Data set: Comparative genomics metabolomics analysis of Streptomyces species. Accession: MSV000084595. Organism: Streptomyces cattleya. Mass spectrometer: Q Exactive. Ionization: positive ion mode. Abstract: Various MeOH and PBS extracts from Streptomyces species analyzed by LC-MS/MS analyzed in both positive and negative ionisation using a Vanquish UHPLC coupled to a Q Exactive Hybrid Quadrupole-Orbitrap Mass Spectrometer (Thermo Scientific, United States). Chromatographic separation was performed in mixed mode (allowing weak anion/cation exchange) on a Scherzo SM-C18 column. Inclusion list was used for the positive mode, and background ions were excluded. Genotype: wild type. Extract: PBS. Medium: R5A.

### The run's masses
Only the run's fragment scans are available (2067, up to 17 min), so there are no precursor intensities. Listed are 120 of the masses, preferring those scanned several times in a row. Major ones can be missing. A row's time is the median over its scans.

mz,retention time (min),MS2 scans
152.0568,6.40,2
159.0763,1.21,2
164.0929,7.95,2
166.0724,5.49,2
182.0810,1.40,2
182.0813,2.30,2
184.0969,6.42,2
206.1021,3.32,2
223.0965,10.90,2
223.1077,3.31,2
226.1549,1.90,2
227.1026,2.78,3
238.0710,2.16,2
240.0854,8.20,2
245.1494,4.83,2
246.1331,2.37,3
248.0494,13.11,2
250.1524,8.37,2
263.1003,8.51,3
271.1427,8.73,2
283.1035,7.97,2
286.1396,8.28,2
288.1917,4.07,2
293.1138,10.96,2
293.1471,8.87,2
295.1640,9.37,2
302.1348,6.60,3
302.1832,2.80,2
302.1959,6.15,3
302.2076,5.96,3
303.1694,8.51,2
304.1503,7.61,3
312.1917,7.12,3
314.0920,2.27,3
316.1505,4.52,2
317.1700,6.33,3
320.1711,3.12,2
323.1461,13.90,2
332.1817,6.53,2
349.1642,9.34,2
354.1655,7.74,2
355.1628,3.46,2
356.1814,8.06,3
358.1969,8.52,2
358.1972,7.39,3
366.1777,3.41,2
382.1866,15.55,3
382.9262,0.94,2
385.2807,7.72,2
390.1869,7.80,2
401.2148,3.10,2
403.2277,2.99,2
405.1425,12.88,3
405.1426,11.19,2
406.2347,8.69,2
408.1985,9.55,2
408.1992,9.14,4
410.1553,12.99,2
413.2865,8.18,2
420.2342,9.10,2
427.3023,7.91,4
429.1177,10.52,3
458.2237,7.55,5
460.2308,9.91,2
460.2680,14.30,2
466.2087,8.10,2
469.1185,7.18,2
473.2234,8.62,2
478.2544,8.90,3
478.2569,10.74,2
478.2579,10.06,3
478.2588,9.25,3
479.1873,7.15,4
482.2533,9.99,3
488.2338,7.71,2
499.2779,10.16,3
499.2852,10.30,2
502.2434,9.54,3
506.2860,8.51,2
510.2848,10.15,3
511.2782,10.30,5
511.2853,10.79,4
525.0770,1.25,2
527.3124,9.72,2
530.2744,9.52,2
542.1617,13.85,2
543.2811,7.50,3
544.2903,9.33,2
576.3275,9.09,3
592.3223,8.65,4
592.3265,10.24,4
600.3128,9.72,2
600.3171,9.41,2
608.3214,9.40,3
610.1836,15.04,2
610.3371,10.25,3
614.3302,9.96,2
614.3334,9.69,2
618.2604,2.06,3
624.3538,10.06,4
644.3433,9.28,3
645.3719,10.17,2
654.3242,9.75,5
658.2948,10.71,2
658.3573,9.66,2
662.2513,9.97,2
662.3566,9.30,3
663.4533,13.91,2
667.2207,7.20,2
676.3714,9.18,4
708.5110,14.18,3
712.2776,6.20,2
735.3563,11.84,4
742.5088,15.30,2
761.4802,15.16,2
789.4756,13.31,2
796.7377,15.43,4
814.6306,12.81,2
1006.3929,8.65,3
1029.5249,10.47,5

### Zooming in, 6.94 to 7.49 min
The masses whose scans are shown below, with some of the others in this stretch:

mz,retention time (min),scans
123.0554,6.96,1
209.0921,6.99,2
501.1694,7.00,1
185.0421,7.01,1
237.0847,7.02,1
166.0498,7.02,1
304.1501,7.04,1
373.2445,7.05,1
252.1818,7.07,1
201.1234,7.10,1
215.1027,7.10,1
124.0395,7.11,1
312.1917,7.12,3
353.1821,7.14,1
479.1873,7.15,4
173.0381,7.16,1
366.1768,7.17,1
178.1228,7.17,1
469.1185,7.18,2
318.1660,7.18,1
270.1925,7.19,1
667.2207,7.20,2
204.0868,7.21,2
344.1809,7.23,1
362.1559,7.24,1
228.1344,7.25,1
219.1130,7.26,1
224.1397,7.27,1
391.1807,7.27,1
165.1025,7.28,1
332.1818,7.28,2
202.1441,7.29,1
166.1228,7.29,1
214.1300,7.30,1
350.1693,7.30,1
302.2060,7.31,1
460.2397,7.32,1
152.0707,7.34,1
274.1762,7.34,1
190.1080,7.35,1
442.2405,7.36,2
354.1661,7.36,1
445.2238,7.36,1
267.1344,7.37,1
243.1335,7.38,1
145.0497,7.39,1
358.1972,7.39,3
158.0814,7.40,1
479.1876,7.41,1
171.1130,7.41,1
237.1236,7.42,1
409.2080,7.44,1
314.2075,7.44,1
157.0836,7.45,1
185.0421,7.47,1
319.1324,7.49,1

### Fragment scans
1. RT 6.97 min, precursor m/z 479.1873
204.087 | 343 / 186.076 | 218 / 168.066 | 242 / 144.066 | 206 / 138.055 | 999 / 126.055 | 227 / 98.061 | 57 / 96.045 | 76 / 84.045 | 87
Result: Likely (NAG)(NAM)-None, CC(=O)NC1C(OC2C(CO)OC(O)C(NC(C)=O)C2OC(C)C(=O)O)OC(CO)C(O)C1O or a close isomer (C19H32N2O13, [M+H-H2O]+).
Structure candidates, most likely first: 0.24 (NAG)(NAM)-None, CC(=O)NC1C(OC2C(CO)OC(O)C(NC(C)=O)C2OC(C)C(=O)O)OC(CO)C(O)C1O as [M+H-H2O]+; 0.07 (NAG)(anNAM)-None, CC(=O)NC1C(OC2C3COC(O3)C(NC(C)=O)C2OC(C)C(=O)O)OC(CO)C(O)C1O as [M+H]+; 0.07 beta-MurNAc-(1->4)-GlcpNAc, CC(=O)NC1C(O)OC(CO)C(OC2OC(CO)C(O)C(OC(C)C(=O)O)C2NC(C)=O)C1O as [M+H-H2O]+; 0.03 CC(=O)NC1C(OC(=O)C(C)OC2C(O)C(CO)OC(O)C2NC(C)=O)OC(CO)C(O)C1O as [M+H-H2O]+; 0.59 something else
Fragment ions: 204.087 C8H14NO5+; 186.076 C8H12NO4+; 168.066 C8H10NO3+; 144.066 C6H10NO3+; 138.055 C7H8NO2+; 126.055 C6H8NO2+; 98.061 C5H8NO+; 96.045 C5H6NO+; 84.045 C4H6NO+

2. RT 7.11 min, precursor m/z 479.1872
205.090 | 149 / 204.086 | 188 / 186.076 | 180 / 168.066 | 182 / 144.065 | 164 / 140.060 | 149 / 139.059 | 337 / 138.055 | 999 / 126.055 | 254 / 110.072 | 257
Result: Likely (NAG)(NAM)-None, CC(=O)NC1C(OC2C(CO)OC(O)C(NC(C)=O)C2OC(C)C(=O)O)OC(CO)C(O)C1O or a close isomer (C19H32N2O13, [M+H-H2O]+).
Structure candidates, most likely first: 0.07 (NAG)(NAM)-None, CC(=O)NC1C(OC2C(CO)OC(O)C(NC(C)=O)C2OC(C)C(=O)O)OC(CO)C(O)C1O as [M+H-H2O]+; 0.04 (NAG)(anNAM)-None, CC(=O)NC1C(OC2C3COC(O3)C(NC(C)=O)C2OC(C)C(=O)O)OC(CO)C(O)C1O as [M+H]+; 0.89 something else
Fragment ions: 204.086 C8H14NO5+; 186.076 C8H12NO4+; 168.066 C8H10NO3+; 144.065 C6H10NO3+; 138.055 C7H8NO2+; 126.055 C6H8NO2+

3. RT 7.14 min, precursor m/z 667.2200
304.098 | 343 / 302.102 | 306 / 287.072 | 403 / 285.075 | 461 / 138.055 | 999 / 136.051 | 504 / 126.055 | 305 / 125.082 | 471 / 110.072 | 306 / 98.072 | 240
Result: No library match. Formula candidates: C27H35N6O14+, score 0.13. Small ions: 138.055 C7H8NO2+, 126.055 C6H8NO2+, 125.082 C5H9N4+, 110.072 C5H8N3+, 98.072 C4H8N3+.

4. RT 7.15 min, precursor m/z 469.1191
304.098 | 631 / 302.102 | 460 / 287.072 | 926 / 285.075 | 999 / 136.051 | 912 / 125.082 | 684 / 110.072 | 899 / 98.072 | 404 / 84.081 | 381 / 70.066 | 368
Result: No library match. No confident formula. Small ions: 125.082 C5H9N4+, 110.072 C5H8N3+, 98.072 C4H8N3+, 84.081 C5H10N+.

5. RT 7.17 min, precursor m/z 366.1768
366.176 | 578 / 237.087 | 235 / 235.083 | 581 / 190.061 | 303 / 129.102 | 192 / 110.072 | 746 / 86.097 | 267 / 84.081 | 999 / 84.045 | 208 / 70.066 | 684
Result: Ion C16H24N5O5+, likely [M+H]+ of C16H23N5O5; structure open. This scan alone may not settle the call.
Fragment ions: 366.176 C16H24N5O5+ precursor; 237.087 C11H13N2O4+ loss of C5H11N3O; 235.083 C10H11N4O3+ loss of C6H13NO2; 190.061 C9H8N3O2+ loss of C7H16N2O3; 129.102 C6H13N2O+; 110.072 C5H8N3+; 86.097 C5H12N+; 84.081 C5H10N+; 84.045 C4H6NO+; 70.066 C4H8N+

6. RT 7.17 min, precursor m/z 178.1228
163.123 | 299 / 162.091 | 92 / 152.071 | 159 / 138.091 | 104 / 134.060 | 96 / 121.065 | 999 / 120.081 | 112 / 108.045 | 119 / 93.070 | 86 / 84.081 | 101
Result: Ion C11H16NO+, likely [M+H]+ of C11H15NO; structure open.
Fragment ions: 162.091 C10H12NO+ loss of CH4; 138.091 C8H12NO+ loss of C3H4; 134.060 C8H8NO+ loss of C3H8; 121.065 C8H9O+ loss of C3H7N; 120.081 C8H10N+ loss of C3H6O; 108.045 C6H6NO+ loss of C5H10; 93.070 C7H9+ loss of C4H7NO; 84.081 C5H10N+ loss of C6H6O

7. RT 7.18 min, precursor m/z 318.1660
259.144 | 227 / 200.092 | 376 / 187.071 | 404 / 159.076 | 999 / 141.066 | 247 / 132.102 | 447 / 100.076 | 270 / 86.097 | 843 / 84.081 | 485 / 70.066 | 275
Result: Ion C13H24N3O6+, likely [M+H]+ of C13H23N3O6; structure open.
Structure candidates for C13H23N3O6 [M+H]+, most likely first: 0.09 Glu-Gly-Ile, CCC(C)C(NC(=O)CNC(=O)C(N)CCC(=O)O)C(=O)O; 0.04 Glu-Gly-Leu, CC(C)CC(NC(=O)CNC(=O)C(N)CCC(=O)O)C(=O)O; 0.04 Gly-Glu-Ile, CCC(C)C(NC(=O)C(CCC(=O)O)NC(=O)CN)C(=O)O; 0.03 Gly-Glu-Leu, CC(C)CC(NC(=O)C(CCC(=O)O)NC(=O)CN)C(=O)O; 0.80 something else
Fragment ions: 200.092 C9H14NO4+ loss of C4H10N2O2; 187.071 C7H11N2O4+ loss of C6H13NO2; 159.076 C6H11N2O3+ loss of C7H13NO3; 141.066 C6H9N2O2+ loss of C7H15NO4; 132.102 C6H14NO2+ loss of C7H10N2O4; 100.076 C5H10NO+; 86.097 C5H12N+; 84.081 C5H10N+; 70.066 C4H8N+

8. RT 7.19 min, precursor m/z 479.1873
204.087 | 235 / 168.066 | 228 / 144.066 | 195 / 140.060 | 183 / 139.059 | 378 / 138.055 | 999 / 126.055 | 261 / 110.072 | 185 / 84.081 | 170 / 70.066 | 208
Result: Likely (NAG)(NAM)-None, CC(=O)NC1C(OC2C(CO)OC(O)C(NC(C)=O)C2OC(C)C(=O)O)OC(CO)C(O)C1O or a close isomer (C19H32N2O13, [M+H-H2O]+).
Structure candidates, most likely first: 0.07 (NAG)(NAM)-None, CC(=O)NC1C(OC2C(CO)OC(O)C(NC(C)=O)C2OC(C)C(=O)O)OC(CO)C(O)C1O as [M+H-H2O]+; 0.04 (NAG)(anNAM)-None, CC(=O)NC1C(OC2C3COC(O3)C(NC(C)=O)C2OC(C)C(=O)O)OC(CO)C(O)C1O as [M+H]+; 0.89 something else
Fragment ions: 204.087 C8H14NO5+; 168.066 C8H10NO3+; 144.066 C6H10NO3+; 138.055 C7H8NO2+; 126.055 C6H8NO2+; 84.081 C5H10N+; 70.066 C4H8N+

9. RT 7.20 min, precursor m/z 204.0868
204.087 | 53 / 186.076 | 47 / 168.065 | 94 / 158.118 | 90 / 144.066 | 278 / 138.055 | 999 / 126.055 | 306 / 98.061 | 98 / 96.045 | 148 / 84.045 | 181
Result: Ion formula C8H14NO5+; adduct and structure open. May be an in-source fragment.
Fragment ions: 204.087 C8H14NO5+ precursor; 186.076 C8H12NO4+ loss of H2O; 168.065 C8H10NO3+ loss of 2 H2O; 144.066 C6H10NO3+ loss of C2H4O2; 138.055 C7H8NO2+; 126.055 C6H8NO2+ loss of C2H6O3; 98.061 C5H8NO+ loss of C3H6O4; 96.045 C5H6NO+ loss of C3H8O4; 84.045 C4H6NO+ loss of C4H8O4

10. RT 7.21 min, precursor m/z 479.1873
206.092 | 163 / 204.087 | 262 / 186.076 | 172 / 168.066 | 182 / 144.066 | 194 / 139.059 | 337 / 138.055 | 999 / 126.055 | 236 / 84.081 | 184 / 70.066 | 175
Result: Likely (NAG)(NAM)-None, CC(=O)NC1C(OC2C(CO)OC(O)C(NC(C)=O)C2OC(C)C(=O)O)OC(CO)C(O)C1O or a close isomer (C19H32N2O13, [M+H-H2O]+).
Structure candidates, most likely first: 0.07 (NAG)(NAM)-None, CC(=O)NC1C(OC2C(CO)OC(O)C(NC(C)=O)C2OC(C)C(=O)O)OC(CO)C(O)C1O as [M+H-H2O]+; 0.04 (NAG)(anNAM)-None, CC(=O)NC1C(OC2C3COC(O3)C(NC(C)=O)C2OC(C)C(=O)O)OC(CO)C(O)C1O as [M+H]+; 0.89 something else
Fragment ions: 204.087 C8H14NO5+; 186.076 C8H12NO4+; 168.066 C8H10NO3+; 144.066 C6H10NO3+; 138.055 C7H8NO2+; 126.055 C6H8NO2+; 84.081 C5H10N+; 70.066 C4H8N+

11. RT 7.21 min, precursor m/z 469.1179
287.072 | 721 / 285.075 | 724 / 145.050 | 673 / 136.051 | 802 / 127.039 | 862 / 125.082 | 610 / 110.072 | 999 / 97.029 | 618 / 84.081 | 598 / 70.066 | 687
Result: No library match. Formula candidates: C22H21N4O6S+, score 0.21. Small ions: 127.039 C6H7O3+, 125.082 C5H9N4+, 110.072 C5H8N3+, 97.029 C5H5O2+, 84.081 C5H10N+.

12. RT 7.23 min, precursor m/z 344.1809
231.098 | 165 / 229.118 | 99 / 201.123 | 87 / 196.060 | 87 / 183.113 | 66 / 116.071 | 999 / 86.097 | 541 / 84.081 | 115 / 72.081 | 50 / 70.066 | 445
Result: Ion C15H26N3O6+, likely [M+H]+ of C15H25N3O6; structure open. Class: Polypeptides.
Structure candidates for C15H25N3O6 [M+H]+, most likely first: 0.18 Ile-Asp-Pro, CCC(C)C(N)C(=O)NC(CC(=O)O)C(=O)N1CCCC1C(=O)O; 0.17 Leu-Asp-Pro, CC(C)CC(N)C(=O)NC(CC(=O)O)C(=O)N1CCCC1C(=O)O; 0.65 something else
Fragment ions: 231.098 C9H15N2O5+ loss of C6H11NO; 229.118 C10H17N2O4+ loss of C5H9NO2; 201.123 C9H17N2O3+ loss of C6H9NO3; 196.060 C9H10NO4+ loss of C6H16N2O2; 183.113 C9H15N2O2+ loss of C6H11NO4; 116.071 C5H10NO2+; 86.097 C5H12N+; 84.081 C5H10N+; 72.081 C4H10N+; 70.066 C4H8N+

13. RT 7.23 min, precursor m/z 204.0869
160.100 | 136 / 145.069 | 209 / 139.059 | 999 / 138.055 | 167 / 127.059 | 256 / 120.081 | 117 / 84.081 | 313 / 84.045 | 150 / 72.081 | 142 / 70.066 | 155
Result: Ion formula C8H14NO5+; adduct and structure open. May be an in-source fragment.

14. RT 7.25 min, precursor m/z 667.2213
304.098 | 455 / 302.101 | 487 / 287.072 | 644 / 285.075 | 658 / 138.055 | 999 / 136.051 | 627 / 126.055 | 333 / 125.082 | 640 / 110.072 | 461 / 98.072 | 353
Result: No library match. No confident formula. Small ions: 138.055 C7H8NO2+, 126.055 C6H8NO2+, 125.082 C5H9N4+, 110.072 C5H8N3+, 98.072 C4H8N3+.

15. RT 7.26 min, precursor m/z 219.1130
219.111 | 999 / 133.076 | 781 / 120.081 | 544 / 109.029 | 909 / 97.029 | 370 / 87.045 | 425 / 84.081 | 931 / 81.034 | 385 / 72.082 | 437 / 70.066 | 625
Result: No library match. Formula candidates: C12H15N2O2+, score 0.77. If right, neutral C12H14N2O2, [M+H]+. Under C12H15N2O2+: assigned ions: 133.076 C8H9N2+, 120.081 C8H10N+, 109.029 C6H5O2+, 97.029 C5H5O2+, 87.045 C4H7O2+, 84.081 C5H10N+, 81.034 C5H5O+, 72.082 C4H10N+, 70.066 C4H8N+.

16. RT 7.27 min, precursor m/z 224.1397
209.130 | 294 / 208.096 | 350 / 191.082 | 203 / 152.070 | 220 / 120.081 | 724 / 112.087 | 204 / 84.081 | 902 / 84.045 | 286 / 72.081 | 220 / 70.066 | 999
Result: Tentative composition C11H18N3O2+. Another ion of the same compound would help confirm this.
Fragment ions: 152.070 C8H10NO2+ loss of C3H8N2; 120.081 C8H10N+ loss of C3H8N2O2; 112.087 C5H10N3+ loss of C6H8O2; 84.081 C5H10N+ loss of C6H8N2O2; 84.045 C4H6NO+ loss of C7H12N2O; 72.081 C4H10N+ loss of C7H8N2O2; 70.066 C4H8N+ loss of C7H10N2O2

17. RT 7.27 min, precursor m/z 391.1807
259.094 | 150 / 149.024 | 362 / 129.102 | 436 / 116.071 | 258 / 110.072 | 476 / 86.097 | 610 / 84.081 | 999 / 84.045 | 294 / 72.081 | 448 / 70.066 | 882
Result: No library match. No confident formula. Small ions: 129.102 C6H13N2O+, 116.071 C5H10NO2+, 110.072 C5H8N3+, 86.097 C5H12N+, 84.081 C5H10N+, 84.045 C4H6NO+, 72.081 C4H10N+.

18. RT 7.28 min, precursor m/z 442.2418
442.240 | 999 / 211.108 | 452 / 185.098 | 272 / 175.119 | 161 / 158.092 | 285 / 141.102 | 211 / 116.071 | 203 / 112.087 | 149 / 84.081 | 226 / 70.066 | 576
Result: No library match. No confident formula. Small ions: 158.092 C6H12N3O2+, 141.102 C7H13N2O+, 116.071 C5H10NO2+, 112.087 C5H10N3+, 84.081 C5H10N+, 70.066 C4H8N+.

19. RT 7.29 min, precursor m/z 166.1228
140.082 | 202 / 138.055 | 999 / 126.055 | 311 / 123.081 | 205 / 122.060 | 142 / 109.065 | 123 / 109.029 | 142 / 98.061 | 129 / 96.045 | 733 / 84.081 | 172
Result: Tentative composition C10H16NO+. May be an in-source fragment. Much of the strong signal is not assigned to this ion.

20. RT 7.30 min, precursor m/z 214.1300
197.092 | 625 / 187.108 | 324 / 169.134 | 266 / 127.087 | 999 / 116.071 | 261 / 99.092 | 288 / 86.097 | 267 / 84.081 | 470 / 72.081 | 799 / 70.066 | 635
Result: Tentative composition C8H16N5O2+.
Fragment ions: 127.087 C6H11N2O+ loss of C2H5N3O; 116.071 C5H10NO2+ loss of C3H6N4; 99.092 C5H11N2+ loss of C3H5N3O2; 86.097 C5H12N+ loss of C3H4N4O2; 84.081 C5H10N+ loss of C3H6N4O2; 72.081 C4H10N+ loss of C4H6N4O2; 70.066 C4H8N+ loss of C4H8N4O2

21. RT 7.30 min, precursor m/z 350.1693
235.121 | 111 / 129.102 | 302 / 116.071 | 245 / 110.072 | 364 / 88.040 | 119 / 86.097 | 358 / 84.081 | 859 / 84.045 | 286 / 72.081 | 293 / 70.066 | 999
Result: Tentative composition C17H24N3O5+.
Fragment ions: 235.121 C13H17NO3+•; 129.102 C6H13N2O+; 116.071 C5H10NO2+; 110.072 C5H8N3+; 88.040 C3H6NO2+; 86.097 C5H12N+; 84.081 C5H10N+; 84.045 C4H6NO+; 72.081 C4H10N+; 70.066 C4H8N+

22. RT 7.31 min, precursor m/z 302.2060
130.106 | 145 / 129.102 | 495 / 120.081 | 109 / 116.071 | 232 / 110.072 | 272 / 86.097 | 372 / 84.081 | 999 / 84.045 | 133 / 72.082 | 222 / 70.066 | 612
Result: Ion C14H28N3O4+, likely [M+H]+ of C14H27N3O4; structure open.
Fragment ions: 129.102 C6H13N2O+ loss of C8H15NO3; 120.081 C8H10N+; 116.071 C5H10NO2+ loss of C9H18N2O2; 110.072 C5H8N3+ loss of C9H20O4; 86.097 C5H12N+; 84.081 C5H10N+; 84.045 C4H6NO+; 72.082 C4H10N+; 70.066 C4H8N+

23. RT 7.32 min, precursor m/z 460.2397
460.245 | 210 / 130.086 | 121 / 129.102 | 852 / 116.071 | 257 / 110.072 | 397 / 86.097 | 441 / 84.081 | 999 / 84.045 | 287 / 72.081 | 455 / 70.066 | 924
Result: Ion C19H34N5O8+, likely [M+H]+ of C19H33N5O8; structure open.
Fragment ions: 460.245 C19H34N5O8+ precursor; 130.086 C6H12NO2+; 129.102 C6H13N2O+; 116.071 C5H10NO2+; 110.072 C5H8N3+; 86.097 C5H12N+; 84.081 C5H10N+; 84.045 C4H6NO+; 72.081 C4H10N+; 70.066 C4H8N+

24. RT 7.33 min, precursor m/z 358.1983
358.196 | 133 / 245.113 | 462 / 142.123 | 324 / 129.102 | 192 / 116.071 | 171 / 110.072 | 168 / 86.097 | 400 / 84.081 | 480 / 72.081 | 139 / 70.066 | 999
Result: Ion C16H28N3O6+, likely [M+H]+ of C16H27N3O6; structure open.
Fragment ions: 358.196 C16H28N3O6+ precursor; 245.113 C10H17N2O5+ loss of C6H11NO; 142.123 C8H16NO+; 129.102 C6H13N2O+; 116.071 C5H10NO2+; 110.072 C5H8N3+; 86.097 C5H12N+; 84.081 C5H10N+; 72.081 C4H10N+; 70.066 C4H8N+

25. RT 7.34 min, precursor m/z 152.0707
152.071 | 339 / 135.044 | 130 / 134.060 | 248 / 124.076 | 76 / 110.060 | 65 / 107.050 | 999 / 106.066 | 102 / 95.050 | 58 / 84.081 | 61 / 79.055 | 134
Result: Ion formula C8H10NO2+; adduct and structure open.
Fragment ions: 152.071 C8H10NO2+ precursor; 135.044 C8H7O2+ loss of NH3; 134.060 C8H8NO+ loss of H2O; 124.076 C7H10NO+ loss of CO; 110.060 C6H8NO+ loss of C2H2O; 107.050 C7H7O+ loss of CH3NO; 106.066 C7H8N+ loss of CH2O2; 95.050 C6H7O+ loss of C2H3NO; 79.055 C6H7+ loss of C2H3NO2

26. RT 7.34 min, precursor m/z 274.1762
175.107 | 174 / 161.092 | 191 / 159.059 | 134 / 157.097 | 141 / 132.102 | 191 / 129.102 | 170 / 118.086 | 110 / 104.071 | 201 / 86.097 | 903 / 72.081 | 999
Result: Ion C12H24N3O4+, likely [M+H]+ of C12H23N3O4; structure open.
Structure candidates for C12H23N3O4 [M+H]+, most likely first: 0.39 Val-Gly-Val, CC(C)C(N)C(=O)NCC(=O)NC(C(=O)O)C(C)C; 0.04 Gly-Val-Val, CC(C)C(NC(=O)C(NC(=O)CN)C(C)C)C(=O)O; 0.57 something else
Fragment ions: 175.107 C7H15N2O3+ loss of C5H9NO; 161.092 C6H13N2O3+ loss of C6H11NO; 157.097 C7H13N2O2+ loss of C5H11NO2; 132.102 C6H14NO2+ loss of C6H10N2O2; 129.102 C6H13N2O+ loss of C6H11NO3; 118.086 C5H12NO2+ loss of C7H12N2O2; 104.071 C4H10NO2+ loss of C8H14N2O2; 86.097 C5H12N+ loss of C7H12N2O4; 72.081 C4H10N+

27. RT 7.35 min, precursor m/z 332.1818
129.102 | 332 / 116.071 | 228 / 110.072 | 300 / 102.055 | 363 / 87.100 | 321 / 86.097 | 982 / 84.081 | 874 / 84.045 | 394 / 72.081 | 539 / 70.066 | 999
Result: Ion C14H26N3O6+, likely [M+H]+ of C14H25N3O6; structure open.
Structure candidates for C14H25N3O6 [M+H]+, most likely first: 0.17 Glu-Ala-Leu, CC(C)CC(NC(=O)C(C)NC(=O)C(N)CCC(=O)O)C(=O)O; 0.12 Glu-Ala-Ile, CCC(C)C(NC(=O)C(C)NC(=O)C(N)CCC(=O)O)C(=O)O; 0.71 something else
Fragment ions: 129.102 C6H13N2O+; 116.071 C5H10NO2+; 110.072 C5H8N3+; 102.055 C4H8NO2+; 86.097 C5H12N+; 84.081 C5H10N+; 84.045 C4H6NO+; 72.081 C4H10N+; 70.066 C4H8N+

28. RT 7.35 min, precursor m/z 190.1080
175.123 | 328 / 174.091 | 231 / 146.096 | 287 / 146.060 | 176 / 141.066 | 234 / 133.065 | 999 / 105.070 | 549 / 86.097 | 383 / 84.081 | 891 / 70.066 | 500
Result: Ion formula C8H16NO4+; adduct and structure open. This scan alone may not settle the call.

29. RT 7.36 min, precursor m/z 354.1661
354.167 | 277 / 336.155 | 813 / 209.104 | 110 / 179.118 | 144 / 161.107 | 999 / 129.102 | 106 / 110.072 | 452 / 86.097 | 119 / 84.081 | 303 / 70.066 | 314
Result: Ion C16H24N3O6+, likely [M+H]+ of C16H23N3O6; structure open.
Fragment ions: 354.167 C16H24N3O6+ precursor; 336.155 C16H22N3O5+ loss of H2O; 179.118 C10H15N2O+ loss of C6H9NO5; 161.107 C10H13N2+ loss of C6H11NO6; 129.102 C6H13N2O+; 110.072 C5H8N3+; 86.097 C5H12N+; 84.081 C5H10N+; 70.066 C4H8N+

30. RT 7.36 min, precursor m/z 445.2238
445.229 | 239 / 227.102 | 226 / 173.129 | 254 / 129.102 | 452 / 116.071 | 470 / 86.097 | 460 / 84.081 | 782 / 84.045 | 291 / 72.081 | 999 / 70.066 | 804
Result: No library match. Formula candidates: C26H29N4O3+, score 0.39. Small ions: 173.129 C8H17N2O2+, 129.102 C6H13N2O+, 116.071 C5H10NO2+, 86.097 C5H12N+, 84.081 C5H10N+, 84.045 C4H6NO+, 72.081 C4H10N+, 70.066 C4H8N+.

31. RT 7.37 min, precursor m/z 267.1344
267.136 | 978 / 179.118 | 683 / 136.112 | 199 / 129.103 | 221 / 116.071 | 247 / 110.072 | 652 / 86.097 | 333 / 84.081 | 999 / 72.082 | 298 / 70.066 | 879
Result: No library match. No confident formula. Small ions: 136.112 C9H14N+, 129.103 C6H13N2O+, 116.071 C5H10NO2+, 110.072 C5H8N3+, 86.097 C5H12N+, 84.081 C5H10N+.

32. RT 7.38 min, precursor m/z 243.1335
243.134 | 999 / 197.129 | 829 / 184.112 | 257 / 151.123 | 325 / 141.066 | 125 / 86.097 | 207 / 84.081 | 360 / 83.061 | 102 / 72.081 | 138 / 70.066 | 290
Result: Ion C11H19N2O4+, likely [M+H]+ of C11H18N2O4; structure open.
Fragment ions: 243.134 C11H19N2O4+ precursor; 197.129 C10H17N2O2+ loss of CH2O2; 151.123 C9H15N2+ loss of C2H4O4; 141.066 C6H9N2O2+ loss of C5H10O2; 86.097 C5H12N+ loss of C6H7NO4; 84.081 C5H10N+ loss of C6H9NO4; 83.061 C4H7N2+ loss of C7H12O4; 72.081 C4H10N+ loss of C7H9NO4; 70.066 C4H8N+ loss of C7H11NO4

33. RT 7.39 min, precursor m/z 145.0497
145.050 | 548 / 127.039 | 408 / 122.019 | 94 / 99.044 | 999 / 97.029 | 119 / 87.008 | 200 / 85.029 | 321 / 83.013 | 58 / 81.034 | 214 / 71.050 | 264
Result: Ion formula C6H9O4+; adduct and structure open.
Fragment ions: 145.050 C6H9O4+ precursor; 127.039 C6H7O3+ loss of H2O; 99.044 C5H7O2+ loss of CH2O2; 97.029 C5H5O2+ loss of CH4O2; 87.008 C3H3O3+ loss of C3H6O; 85.029 C4H5O2+ loss of C2H4O2; 83.013 C4H3O2+ loss of C2H6O2; 81.034 C5H5O+ loss of CH2O2 + H2O; 71.050 C4H7O+ loss of C2H2O3

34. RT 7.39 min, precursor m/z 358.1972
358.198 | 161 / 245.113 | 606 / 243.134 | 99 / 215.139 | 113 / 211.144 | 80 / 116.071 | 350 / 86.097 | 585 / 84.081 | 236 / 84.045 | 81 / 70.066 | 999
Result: [M+H]+ of C16H27N3O6; a weak lead is Ile-Pro-Glu, CCC(C)C(N)C(=O)N1CCCC1C(=O)NC(CCC(=O)O)C(=O)O or something close to it.
Fragment ions: 358.198 C16H28N3O6+ precursor; 245.113 C10H17N2O5+ loss of C6H11NO; 243.134 C11H19N2O4+ loss of C5H9NO2; 215.139 C10H19N2O3+ loss of C6H9NO3; 211.144 C11H19N2O2+ loss of C5H9NO4; 116.071 C5H10NO2+; 86.097 C5H12N+; 84.081 C5H10N+; 84.045 C4H6NO+; 70.066 C4H8N+

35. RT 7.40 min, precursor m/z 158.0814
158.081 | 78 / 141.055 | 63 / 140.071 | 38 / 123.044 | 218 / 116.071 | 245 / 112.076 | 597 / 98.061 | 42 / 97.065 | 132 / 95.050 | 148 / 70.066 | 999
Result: Likely N-acetylproline, CC(=O)N1CCCC1C(=O)O (C7H11NO3, [M+H]+).
Structure candidates for C7H11NO3 [M+H]+, most likely first: 0.80 N-acetylproline, CC(=O)N1CCCC1C(=O)O; 0.20 something else
Fragment ions: 158.081 C7H12NO3+ precursor; 141.055 C7H9O3+ loss of NH3; 123.044 C7H7O2+ loss of H2O + NH3; 116.071 C5H10NO2+ loss of C2H2O; 112.076 C6H10NO+ loss of CH2O2; 98.061 C5H8NO+ loss of C2H4O2; 97.065 C6H9O+ loss of CH3NO2; 95.050 C6H7O+ loss of CH5NO2; 70.066 C4H8N+ pyrrolinium (proline/pyrrolidine immonium)

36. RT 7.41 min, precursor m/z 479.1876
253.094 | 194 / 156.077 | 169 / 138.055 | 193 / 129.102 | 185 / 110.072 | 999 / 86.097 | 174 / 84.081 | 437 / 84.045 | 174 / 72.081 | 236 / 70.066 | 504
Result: Ion formula C19H31N2O12+; adduct and structure open. This scan alone may not settle the call.
Fragment ions: 138.055 C7H8NO2+; 129.102 C6H13N2O+; 86.097 C5H12N+; 84.081 C5H10N+; 84.045 C4H6NO+; 72.081 C4H10N+; 70.066 C4H8N+

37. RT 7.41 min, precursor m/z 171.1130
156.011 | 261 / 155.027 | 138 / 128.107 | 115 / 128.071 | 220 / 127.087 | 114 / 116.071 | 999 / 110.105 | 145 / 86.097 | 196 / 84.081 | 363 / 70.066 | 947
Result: Ion formula C8H15N2O2+; adduct and structure open.
Fragment ions: 128.107 C7H14NO+ loss of HNCO; 128.071 C6H10NO2+ loss of C2H5N; 127.087 C6H11N2O+ loss of C2H4O; 116.071 C5H10NO2+ loss of C3H5N; 86.097 C5H12N+ loss of C3H3NO2; 84.081 C5H10N+ loss of C3H5NO2; 70.066 C4H8N+ loss of C4H7NO2

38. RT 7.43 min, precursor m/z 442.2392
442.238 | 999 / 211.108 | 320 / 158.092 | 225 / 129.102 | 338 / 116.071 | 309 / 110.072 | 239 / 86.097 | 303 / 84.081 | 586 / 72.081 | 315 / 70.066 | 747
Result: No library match. No confident formula. Small ions: 158.092 C6H12N3O2+, 129.102 C6H13N2O+, 116.071 C5H10NO2+, 110.072 C5H8N3+, 86.097 C5H12N+, 84.081 C5H10N+, 72.081 C4H10N+, 70.066 C4H8N+.

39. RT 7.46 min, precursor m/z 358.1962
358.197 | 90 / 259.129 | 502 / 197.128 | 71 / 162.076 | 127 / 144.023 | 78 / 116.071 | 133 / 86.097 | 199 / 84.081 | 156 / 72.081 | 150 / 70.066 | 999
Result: Ion C16H28N3O6+, likely [M+H]+ of C16H27N3O6; structure open.
Fragment ions: 358.197 C16H28N3O6+ precursor; 259.129 C11H19N2O5+ loss of C5H9NO; 197.128 C10H17N2O2+ loss of C6H11NO4; 162.076 C6H12NO4+ loss of C10H16N2O2; 116.071 C5H10NO2+; 86.097 C5H12N+; 84.081 C5H10N+; 72.081 C4H10N+; 70.066 C4H8N+

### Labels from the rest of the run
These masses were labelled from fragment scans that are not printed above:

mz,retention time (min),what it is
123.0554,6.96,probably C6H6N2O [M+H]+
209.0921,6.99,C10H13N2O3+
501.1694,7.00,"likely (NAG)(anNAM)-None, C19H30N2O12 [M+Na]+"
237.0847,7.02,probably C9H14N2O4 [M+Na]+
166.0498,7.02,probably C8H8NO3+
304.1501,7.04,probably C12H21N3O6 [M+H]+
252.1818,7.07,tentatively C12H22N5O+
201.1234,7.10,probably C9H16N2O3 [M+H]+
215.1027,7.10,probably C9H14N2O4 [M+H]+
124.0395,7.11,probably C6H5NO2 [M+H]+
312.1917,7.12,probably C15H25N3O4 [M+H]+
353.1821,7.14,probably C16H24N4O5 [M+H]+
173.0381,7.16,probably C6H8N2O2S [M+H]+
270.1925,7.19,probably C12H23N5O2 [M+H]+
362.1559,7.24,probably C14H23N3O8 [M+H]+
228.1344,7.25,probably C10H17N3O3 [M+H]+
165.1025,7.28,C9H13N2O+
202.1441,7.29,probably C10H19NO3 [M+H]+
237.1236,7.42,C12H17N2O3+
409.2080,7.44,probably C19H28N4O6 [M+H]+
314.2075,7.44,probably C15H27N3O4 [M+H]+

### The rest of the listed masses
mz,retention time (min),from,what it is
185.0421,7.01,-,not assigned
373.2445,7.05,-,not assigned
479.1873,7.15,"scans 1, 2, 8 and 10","likely (NAG)(NAM)-None or an isomer, C19H32N2O13 [M+H-H2O]+"
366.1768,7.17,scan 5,probably C16H23N5O5 [M+H]+
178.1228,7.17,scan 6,probably C11H15NO [M+H]+
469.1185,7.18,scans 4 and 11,not assigned
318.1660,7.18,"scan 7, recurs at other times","probably C13H23N3O6 [M+H]+ (perhaps background, or a peak's tail)"
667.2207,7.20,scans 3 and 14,not assigned
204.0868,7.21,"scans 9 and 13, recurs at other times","C8H14NO5+ (perhaps background, or a peak's tail)"
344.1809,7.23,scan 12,probably C15H25N3O6 [M+H]+
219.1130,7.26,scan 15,not assigned
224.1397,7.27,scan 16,tentatively C11H18N3O2+
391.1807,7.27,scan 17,not assigned
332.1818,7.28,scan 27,probably C14H25N3O6 [M+H]+
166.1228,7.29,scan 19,tentatively C10H16NO+ (the spectrum may be mixed)
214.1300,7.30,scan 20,tentatively C8H16N5O2+
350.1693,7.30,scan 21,tentatively C17H24N3O5+
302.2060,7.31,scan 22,probably C14H27N3O4 [M+H]+
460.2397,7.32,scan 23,probably C19H33N5O8 [M+H]+
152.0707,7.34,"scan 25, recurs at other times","C8H10NO2+ (perhaps background, or a peak's tail)"
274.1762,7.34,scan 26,probably C12H23N3O4 [M+H]+
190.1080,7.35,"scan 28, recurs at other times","probably C8H16NO4+ (perhaps background, or a peak's tail)"
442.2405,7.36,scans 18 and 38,not assigned
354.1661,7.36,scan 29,probably C16H23N3O6 [M+H]+
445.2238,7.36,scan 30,not assigned
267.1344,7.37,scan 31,not assigned
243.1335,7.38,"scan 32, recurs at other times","probably C11H18N2O4 [M+H]+ (perhaps background, or a peak's tail)"
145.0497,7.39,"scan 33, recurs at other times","C6H9O4+ (perhaps background, or a peak's tail)"
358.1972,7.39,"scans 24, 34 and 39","tentatively Ile-Pro-Glu or an isomer, C16H27N3O6 [M+H]+"
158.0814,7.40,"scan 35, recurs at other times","likely N-acetylproline, C7H11NO3 [M+H]+ (perhaps background, or a peak's tail)"
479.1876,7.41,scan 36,probably C19H31N2O12+
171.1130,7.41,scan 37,C8H15N2O2+
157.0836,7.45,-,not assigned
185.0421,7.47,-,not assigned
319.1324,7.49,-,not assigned